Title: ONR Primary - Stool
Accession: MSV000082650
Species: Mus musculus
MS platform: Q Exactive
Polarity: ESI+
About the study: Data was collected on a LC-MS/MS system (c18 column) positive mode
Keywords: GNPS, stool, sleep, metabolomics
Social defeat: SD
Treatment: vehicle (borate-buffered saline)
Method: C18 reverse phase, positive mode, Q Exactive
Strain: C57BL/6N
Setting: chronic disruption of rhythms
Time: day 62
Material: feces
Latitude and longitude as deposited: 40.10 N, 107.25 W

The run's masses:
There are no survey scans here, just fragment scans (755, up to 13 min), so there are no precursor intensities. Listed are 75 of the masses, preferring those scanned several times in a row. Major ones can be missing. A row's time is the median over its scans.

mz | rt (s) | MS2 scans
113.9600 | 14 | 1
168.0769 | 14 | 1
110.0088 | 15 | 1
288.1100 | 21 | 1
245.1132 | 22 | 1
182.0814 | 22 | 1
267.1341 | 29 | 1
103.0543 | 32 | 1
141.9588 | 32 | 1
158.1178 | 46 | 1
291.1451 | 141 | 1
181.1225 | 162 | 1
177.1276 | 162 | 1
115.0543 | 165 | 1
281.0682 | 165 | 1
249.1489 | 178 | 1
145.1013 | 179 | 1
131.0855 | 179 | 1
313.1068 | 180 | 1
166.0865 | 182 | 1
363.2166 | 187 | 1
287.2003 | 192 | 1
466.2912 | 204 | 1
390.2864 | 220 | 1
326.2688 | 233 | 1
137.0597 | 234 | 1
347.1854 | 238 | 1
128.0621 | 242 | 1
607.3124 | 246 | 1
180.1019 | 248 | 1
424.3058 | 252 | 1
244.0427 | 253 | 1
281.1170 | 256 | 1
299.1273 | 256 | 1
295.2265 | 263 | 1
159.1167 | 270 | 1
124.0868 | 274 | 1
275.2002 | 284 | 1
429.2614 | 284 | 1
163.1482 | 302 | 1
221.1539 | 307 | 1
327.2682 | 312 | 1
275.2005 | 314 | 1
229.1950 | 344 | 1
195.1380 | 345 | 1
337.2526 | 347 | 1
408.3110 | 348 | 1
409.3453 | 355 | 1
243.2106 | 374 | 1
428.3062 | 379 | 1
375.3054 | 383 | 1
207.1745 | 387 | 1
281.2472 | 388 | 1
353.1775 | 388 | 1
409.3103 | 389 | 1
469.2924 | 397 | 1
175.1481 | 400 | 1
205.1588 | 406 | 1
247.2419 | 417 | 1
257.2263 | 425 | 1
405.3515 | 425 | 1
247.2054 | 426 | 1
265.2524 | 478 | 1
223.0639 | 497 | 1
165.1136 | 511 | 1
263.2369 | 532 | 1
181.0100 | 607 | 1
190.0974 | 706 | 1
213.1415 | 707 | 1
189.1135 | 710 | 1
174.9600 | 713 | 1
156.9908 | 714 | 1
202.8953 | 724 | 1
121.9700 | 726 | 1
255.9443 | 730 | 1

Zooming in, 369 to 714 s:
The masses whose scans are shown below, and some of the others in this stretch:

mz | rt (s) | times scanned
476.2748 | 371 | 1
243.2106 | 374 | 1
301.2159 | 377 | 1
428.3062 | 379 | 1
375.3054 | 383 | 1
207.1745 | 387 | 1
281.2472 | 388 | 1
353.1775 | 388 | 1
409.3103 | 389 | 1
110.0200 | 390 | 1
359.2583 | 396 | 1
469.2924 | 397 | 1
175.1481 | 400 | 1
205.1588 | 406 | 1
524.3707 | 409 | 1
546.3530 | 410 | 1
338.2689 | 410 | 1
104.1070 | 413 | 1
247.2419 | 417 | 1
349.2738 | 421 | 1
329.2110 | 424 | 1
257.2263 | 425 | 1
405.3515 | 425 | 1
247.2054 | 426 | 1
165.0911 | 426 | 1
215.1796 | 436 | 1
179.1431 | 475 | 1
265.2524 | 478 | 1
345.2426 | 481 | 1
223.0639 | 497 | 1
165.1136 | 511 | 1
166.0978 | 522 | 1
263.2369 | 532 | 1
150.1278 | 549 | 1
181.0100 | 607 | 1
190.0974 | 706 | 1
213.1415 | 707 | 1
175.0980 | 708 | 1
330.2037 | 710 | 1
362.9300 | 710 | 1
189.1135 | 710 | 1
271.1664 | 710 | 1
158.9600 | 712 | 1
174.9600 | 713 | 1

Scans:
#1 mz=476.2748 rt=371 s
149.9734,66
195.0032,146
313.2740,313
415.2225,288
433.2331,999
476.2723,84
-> A weak lead: LPE 16:0, C21H44NO7P, [M+Na]+.
Peak assignments:
- 195.0032 C3H9NaO6P+
- 313.2740 C19H37O3+
- 415.2225 C19H37NaO6P+ loss of C2H7NO
- 433.2331 C19H39NaO7P+ loss of C2H5N
- 476.2723 precursor

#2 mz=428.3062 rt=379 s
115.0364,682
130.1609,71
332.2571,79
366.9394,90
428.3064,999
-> Ion C22H44NaO6+, likely [M+Na]+ of C22H44O6; structure open. The selected precursor is its M+1 isotope peak.

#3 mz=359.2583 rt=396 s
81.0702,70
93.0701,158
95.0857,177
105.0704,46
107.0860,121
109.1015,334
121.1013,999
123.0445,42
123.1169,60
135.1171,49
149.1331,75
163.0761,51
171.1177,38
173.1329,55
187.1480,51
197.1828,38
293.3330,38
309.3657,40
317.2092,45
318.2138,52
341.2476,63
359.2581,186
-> Ion formula C23H35O3+; adduct and structure open. Class: Steroids and steroid derivatives.
Peak assignments:
- 81.0702 C6H9+
- 93.0701 C7H9+
- 95.0857 C7H11+
- 105.0704 C8H9+
- 107.0860 C8H11+
- 109.1015 C8H13+
- 121.1013 C9H13+
- 123.0445 C7H7O2+
- 123.1169 C9H15+
- 135.1171 C10H15+
- 149.1331 C11H17+
- 163.0761 C10H11O2+
- 173.1329 C13H17+
- 187.1480 C14H19+
- 341.2476 C23H33O2+ loss of H2O
- 359.2581 precursor

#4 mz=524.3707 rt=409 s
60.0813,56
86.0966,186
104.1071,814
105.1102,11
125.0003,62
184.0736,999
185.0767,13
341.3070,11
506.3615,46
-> Level 3: LPC 18:0 | C26H54NO7P | [M+H]+.
Peak assignments:
- 60.0813 C3H10N+
- 86.0966 C5H12N+
- 104.1071 C5H14NO+
- 125.0003 C2H6O4P+
- 184.0736 C5H15NO4P+
- 506.3615 C26H53NO6P+ loss of H2O

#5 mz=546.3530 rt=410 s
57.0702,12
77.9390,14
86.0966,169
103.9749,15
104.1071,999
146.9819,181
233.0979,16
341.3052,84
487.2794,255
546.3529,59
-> Elutes with scan 4, and the two masses fit one molecule, C26H54NO7P, as [M+H]+ there and [M+Na]+ here. LPC 18:0, C26H54NO7P, [M+Na]+ (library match).
Peak assignments:
- 86.0966 C5H12N+
- 104.1071 C5H14NO+
- 146.9819 C2H5NaO4P+
- 341.3052 C21H41O3+
- 487.2794 C23H45NaO7P+ loss of C3H9N
- 546.3529 precursor

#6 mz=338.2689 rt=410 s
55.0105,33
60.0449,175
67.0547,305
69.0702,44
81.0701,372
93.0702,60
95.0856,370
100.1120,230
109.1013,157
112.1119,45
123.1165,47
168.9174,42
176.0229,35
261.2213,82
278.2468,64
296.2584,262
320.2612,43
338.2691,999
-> Ion formula C20H36NO3+; adduct and structure open.
Peak assignments:
- 60.0449 C2H6NO+
- 67.0547 C5H7+
- 69.0702 C5H9+
- 81.0701 C6H9+
- 93.0702 C7H9+
- 95.0856 C7H11+
- 100.1120 C6H14N+
- 109.1013 C8H13+
- 112.1119 C7H14N+
- 123.1165 C9H15+
- 261.2213 C18H29O+ loss of C2H7NO2
- 296.2584 C18H34NO2+ loss of C2H2O
- 338.2691 precursor

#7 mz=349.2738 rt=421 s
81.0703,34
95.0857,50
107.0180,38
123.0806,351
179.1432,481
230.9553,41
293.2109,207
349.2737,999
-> Ion formula C22H37O3+; adduct and structure open.
Peak assignments:
- 81.0703 C6H9+
- 95.0857 C7H11+
- 123.0806 C8H11O+
- 179.1432 C12H19O+
- 293.2109 C18H29O3+ loss of C4H8
- 349.2737 precursor

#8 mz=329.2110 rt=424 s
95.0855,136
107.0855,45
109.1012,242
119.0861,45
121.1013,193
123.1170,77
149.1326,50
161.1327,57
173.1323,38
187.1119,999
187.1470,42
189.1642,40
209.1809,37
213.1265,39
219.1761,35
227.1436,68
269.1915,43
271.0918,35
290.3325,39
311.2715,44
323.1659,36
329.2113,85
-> Ion formula C21H29O3+; adduct and structure open. Class: Prenol lipids.
Peak assignments:
- 95.0855 C7H11+
- 107.0855 C8H11+
- 109.1012 C8H13+
- 119.0861 C9H11+
- 121.1013 C9H13+
- 123.1170 C9H15+
- 149.1326 C11H17+
- 161.1327 C12H17+
- 187.1119 C13H15O+
- 189.1642 C14H21+
- 227.1436 C16H19O+
- 269.1915 C19H25O+ loss of C2H4O2
- 329.2113 precursor
Candidates for C21H28O3 [M+H]+, with the chance of each:
- methyl 7-oxodehydroabietate, COC(=O)C1(C)CCCC2(C)c3ccc(C(C)C)cc3C(=O)CC12 (0.31)
- COC(=O)C1(C)CCCC2(C)c3cc(O)c(C(C)C)cc3C=CC12 (0.15)
- C=C(C)c1cc(O)cc2c1CCC1C(C)(C(=O)OC)CCCC21C (0.14)
- other (0.40)

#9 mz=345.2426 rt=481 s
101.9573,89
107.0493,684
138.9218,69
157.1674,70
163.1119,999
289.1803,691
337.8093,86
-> Ion C22H33O3+, likely [M+H]+ of C22H32O3; structure open.
Peak assignments:
- 107.0493 C7H7O+
- 163.1119 C11H15O+
- 289.1803 C18H25O3+ loss of C4H8

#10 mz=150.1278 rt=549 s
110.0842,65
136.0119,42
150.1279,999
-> Tentative composition C10H16N+. A better scan would help confirm this.

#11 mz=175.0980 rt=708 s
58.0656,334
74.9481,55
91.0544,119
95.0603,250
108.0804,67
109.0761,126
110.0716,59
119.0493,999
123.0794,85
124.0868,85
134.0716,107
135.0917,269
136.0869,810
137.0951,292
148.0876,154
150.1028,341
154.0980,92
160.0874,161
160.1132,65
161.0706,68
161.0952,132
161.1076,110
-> Tentative composition C9H11N4+.
Peak assignments:
- 58.0656 C3H8N+
- 91.0544 C7H7+ loss of C2H4N4
- 95.0603 C5H7N2+ loss of C4H4N2
- 108.0804 C7H10N+ loss of C2HN3
- 109.0761 C6H9N2+ loss of C3H2N2
- 110.0716 C5H8N3+ loss of C4H3N
- 134.0716 C7H8N3+ loss of C2H3N
- 135.0917 C8H11N2+ loss of CN2
- 136.0869 C7H10N3+ loss of C2HN
- 148.0876 C8H10N3+ loss of HCN

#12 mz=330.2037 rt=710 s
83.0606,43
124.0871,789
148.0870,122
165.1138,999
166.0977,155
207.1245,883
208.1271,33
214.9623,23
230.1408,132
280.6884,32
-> Ranked ion formulas (unconfirmed): C16H24N7O+, score 0.13. Low-mass fragments fit 166.0977 C8H12N3O+, 165.1138 C8H13N4+, 124.0871 C6H10N3+.

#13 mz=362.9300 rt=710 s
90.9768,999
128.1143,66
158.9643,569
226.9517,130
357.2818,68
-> Reads as salt cluster ion.

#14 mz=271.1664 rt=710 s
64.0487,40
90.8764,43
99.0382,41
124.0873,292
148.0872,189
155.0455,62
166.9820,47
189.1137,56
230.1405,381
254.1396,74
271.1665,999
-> Tentative composition C14H19N6+.
Peak assignments:
- 124.0873 C6H10N3+
- 148.0872 C8H10N3+
- 189.1137 C10H13N4+ loss of C4H6N2
- 230.1405 C12H16N5+ loss of C2H3N
- 254.1396 C14H16N5+ loss of NH3
- 271.1665 precursor

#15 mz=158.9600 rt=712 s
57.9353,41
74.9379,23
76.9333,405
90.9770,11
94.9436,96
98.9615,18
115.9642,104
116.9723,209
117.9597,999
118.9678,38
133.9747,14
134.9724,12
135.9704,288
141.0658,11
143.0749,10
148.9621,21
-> Reads as inorganic or metal-containing ion.

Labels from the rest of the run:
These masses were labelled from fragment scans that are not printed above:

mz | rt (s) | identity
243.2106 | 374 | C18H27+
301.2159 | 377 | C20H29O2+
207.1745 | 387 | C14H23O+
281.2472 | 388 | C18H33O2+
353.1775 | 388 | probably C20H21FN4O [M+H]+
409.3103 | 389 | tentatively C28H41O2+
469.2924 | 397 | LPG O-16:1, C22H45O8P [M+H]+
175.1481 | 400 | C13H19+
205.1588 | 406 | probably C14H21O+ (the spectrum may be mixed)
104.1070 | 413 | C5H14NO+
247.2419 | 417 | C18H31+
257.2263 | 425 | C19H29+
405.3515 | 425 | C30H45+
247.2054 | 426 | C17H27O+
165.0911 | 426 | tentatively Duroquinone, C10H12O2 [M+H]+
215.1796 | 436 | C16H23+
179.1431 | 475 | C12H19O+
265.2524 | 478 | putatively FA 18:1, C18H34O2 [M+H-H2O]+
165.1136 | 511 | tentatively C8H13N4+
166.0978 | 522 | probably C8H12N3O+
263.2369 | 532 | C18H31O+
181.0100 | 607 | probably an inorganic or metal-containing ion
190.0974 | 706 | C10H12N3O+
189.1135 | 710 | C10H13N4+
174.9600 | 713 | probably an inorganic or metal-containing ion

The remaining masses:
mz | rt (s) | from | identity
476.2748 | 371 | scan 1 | tentatively LPE 16:0, C21H44NO7P [M+Na]+
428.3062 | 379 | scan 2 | perhaps an isotope peak of C22H44NaO6+
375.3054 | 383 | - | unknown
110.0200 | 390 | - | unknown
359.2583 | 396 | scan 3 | C23H35O3+
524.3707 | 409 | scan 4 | LPC 18:0, C26H54NO7P [M+H]+
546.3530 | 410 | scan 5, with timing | probably [M+Na]+ of the molecule that gives 524.3707 (LPC 18:0)
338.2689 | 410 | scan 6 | C20H36NO3+
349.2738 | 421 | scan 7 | C22H37O3+
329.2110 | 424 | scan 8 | C21H29O3+
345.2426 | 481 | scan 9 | probably C22H32O3 [M+H]+
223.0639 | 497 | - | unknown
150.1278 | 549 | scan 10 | tentatively C10H16N+
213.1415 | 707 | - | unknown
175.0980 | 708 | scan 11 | tentatively C9H11N4+
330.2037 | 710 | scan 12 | unknown
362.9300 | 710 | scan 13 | probably a salt cluster ion
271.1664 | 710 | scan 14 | tentatively C14H19N6+
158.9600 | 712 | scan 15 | probably an inorganic or metal-containing ion

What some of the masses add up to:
- At 409 s, 2 masses probably come from one molecule, LPC 18:0 (C26H54NO7P): 524.3707 [M+H]+ and 546.3530 [M+Na]+.